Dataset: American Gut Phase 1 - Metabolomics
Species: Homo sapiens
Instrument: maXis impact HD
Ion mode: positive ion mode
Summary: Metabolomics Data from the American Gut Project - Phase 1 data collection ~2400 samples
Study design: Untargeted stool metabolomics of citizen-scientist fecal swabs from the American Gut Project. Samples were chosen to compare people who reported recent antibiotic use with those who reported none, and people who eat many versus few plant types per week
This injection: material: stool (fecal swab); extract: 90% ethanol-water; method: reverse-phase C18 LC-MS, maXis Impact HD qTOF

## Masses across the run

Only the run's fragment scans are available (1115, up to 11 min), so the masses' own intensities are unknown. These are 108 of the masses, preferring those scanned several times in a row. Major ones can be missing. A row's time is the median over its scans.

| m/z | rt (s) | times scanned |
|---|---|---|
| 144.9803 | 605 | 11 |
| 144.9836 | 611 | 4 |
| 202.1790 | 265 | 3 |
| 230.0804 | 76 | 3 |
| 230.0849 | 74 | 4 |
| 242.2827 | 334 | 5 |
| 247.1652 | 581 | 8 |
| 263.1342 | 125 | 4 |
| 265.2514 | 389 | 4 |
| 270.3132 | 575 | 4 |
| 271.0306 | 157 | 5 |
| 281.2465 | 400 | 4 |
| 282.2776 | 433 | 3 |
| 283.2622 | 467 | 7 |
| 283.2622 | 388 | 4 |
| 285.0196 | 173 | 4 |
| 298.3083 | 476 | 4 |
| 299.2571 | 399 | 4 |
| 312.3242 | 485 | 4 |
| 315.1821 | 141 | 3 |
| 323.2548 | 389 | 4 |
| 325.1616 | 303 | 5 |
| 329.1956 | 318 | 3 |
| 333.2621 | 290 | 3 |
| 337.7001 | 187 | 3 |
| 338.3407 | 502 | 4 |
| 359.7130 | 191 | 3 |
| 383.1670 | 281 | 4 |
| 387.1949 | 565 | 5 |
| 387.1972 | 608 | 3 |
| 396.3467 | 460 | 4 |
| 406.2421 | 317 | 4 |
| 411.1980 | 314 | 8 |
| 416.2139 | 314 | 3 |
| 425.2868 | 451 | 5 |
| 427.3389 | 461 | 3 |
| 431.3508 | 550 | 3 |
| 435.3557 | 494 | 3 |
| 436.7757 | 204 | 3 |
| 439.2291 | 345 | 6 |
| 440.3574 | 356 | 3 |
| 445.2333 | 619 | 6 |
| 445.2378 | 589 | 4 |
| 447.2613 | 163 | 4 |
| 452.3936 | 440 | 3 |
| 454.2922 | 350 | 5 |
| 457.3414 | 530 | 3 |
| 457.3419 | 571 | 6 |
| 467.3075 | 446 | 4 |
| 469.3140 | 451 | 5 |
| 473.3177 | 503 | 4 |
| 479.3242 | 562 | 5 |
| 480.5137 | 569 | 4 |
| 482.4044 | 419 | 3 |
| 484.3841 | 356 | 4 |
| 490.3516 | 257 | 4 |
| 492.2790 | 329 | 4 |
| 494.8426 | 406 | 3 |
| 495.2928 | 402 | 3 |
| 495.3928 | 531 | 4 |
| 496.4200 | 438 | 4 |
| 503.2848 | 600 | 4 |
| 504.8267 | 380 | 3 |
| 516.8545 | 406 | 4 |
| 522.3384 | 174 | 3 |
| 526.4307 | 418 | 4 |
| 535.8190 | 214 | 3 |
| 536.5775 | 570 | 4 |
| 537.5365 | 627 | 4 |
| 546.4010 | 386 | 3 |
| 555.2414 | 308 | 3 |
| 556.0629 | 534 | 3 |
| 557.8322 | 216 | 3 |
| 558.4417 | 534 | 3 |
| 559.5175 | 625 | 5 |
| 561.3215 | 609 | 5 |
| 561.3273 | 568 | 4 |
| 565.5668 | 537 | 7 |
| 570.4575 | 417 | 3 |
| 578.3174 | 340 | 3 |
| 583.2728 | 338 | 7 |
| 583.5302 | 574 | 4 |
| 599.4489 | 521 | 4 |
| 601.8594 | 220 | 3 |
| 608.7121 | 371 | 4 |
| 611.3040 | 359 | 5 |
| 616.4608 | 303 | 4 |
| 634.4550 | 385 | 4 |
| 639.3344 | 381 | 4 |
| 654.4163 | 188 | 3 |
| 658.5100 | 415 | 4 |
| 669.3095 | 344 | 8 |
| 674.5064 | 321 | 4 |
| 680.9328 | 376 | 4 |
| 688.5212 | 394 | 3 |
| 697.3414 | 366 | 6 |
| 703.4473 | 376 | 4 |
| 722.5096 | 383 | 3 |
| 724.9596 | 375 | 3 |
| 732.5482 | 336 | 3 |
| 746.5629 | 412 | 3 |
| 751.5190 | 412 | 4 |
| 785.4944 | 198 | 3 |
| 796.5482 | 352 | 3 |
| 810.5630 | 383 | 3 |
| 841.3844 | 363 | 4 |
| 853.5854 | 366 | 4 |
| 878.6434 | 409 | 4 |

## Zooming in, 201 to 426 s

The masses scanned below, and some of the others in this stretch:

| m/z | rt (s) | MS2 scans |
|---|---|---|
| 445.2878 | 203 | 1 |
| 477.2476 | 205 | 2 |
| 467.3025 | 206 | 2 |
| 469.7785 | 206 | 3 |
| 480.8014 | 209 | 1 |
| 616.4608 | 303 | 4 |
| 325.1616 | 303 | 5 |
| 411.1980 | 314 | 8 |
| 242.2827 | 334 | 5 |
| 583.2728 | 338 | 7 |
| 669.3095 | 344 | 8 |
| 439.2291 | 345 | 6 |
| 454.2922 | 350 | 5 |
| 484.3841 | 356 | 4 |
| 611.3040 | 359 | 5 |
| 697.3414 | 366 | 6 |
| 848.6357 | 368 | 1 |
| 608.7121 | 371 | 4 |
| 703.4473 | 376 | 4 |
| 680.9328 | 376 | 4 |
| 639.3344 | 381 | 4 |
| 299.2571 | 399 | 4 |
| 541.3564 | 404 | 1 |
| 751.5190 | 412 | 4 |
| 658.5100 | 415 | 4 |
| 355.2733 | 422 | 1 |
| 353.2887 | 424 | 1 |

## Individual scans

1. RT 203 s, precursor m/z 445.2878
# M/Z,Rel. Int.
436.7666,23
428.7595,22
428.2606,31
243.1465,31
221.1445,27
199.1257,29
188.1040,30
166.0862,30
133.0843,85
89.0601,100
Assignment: Losses from the precursor: NH3 to 428.2606. Small ions: 89.0601 C4H9O2+. Commonly read as 89.0601 (polyethylene glycol unit), though other structures fit.

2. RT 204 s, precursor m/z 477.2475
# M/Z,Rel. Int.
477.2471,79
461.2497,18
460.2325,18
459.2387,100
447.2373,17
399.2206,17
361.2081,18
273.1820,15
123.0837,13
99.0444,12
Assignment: Ion formula probably C26H37O8+.

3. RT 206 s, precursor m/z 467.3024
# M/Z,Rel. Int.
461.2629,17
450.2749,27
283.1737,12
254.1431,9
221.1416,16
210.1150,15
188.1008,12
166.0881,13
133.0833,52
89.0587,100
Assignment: Ion formula probably C26H43O7+. This scan alone may not settle the call.

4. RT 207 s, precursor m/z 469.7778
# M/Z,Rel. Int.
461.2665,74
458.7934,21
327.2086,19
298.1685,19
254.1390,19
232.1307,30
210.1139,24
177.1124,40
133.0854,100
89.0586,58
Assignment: Small ions: 89.0586 C4H9O2+. Commonly read as 89.0586 (polyethylene glycol unit), though other structures fit.

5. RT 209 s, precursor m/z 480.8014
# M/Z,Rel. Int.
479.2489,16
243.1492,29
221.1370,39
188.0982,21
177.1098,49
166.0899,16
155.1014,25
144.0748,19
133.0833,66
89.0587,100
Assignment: Small ions: 89.0587 C4H9O2+. Commonly read as 89.0587 (polyethylene glycol unit), though other structures fit.

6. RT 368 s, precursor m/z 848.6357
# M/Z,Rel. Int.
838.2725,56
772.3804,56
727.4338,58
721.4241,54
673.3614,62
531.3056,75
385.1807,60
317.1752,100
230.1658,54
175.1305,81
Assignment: Ion formula probably C42H90NO15+. This ion alone may not settle the call. Some main peaks are unassigned, so the spectrum may be mixed.

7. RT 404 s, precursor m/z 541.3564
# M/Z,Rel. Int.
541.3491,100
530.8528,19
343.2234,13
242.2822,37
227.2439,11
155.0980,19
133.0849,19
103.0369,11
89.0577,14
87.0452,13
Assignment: Not annotated.

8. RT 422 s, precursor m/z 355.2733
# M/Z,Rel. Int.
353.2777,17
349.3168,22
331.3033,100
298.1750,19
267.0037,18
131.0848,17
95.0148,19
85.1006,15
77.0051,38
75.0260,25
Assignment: Small ions: 131.0848 C10H11+, 85.1006 C6H13+.

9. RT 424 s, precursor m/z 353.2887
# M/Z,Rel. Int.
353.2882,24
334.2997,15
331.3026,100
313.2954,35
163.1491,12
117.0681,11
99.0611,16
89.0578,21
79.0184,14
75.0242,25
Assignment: Small ions: 79.0184 C5H3O+.

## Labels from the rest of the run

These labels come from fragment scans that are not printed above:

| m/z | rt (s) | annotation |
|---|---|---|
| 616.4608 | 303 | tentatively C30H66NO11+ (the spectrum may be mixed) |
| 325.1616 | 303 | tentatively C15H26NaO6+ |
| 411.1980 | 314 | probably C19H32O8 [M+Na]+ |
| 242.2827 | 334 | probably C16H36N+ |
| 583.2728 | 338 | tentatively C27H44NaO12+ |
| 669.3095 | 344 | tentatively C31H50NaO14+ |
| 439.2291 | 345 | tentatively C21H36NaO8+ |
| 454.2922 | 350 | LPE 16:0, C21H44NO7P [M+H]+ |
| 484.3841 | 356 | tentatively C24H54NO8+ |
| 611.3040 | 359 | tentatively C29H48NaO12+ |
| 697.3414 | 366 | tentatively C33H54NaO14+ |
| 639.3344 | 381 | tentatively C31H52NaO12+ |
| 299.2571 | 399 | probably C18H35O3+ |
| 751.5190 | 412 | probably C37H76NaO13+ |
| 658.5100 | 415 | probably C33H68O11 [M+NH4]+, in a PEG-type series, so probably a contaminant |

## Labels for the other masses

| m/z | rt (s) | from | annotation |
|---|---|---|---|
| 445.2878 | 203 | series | probably an ethoxylated polymer, one of a series 44.026 Da apart in neutral mass |
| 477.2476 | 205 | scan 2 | tentatively C26H37O8+ |
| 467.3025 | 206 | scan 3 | tentatively C26H43O7+, in a PEG-type series, so probably a contaminant |
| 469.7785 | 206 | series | probably an ethoxylated polymer, one of a series 44.026 Da apart in neutral mass |
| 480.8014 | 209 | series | probably an ethoxylated polymer, one of a series 44.026 Da apart in neutral mass |
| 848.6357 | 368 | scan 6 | tentatively C42H90NO15+ (the spectrum may be mixed) |
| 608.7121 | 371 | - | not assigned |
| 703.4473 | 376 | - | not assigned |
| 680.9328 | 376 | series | probably an ethoxylated polymer, one of a series 44.026 Da apart in neutral mass |
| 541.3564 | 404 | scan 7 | not assigned |
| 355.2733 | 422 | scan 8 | not assigned |
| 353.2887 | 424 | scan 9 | not assigned |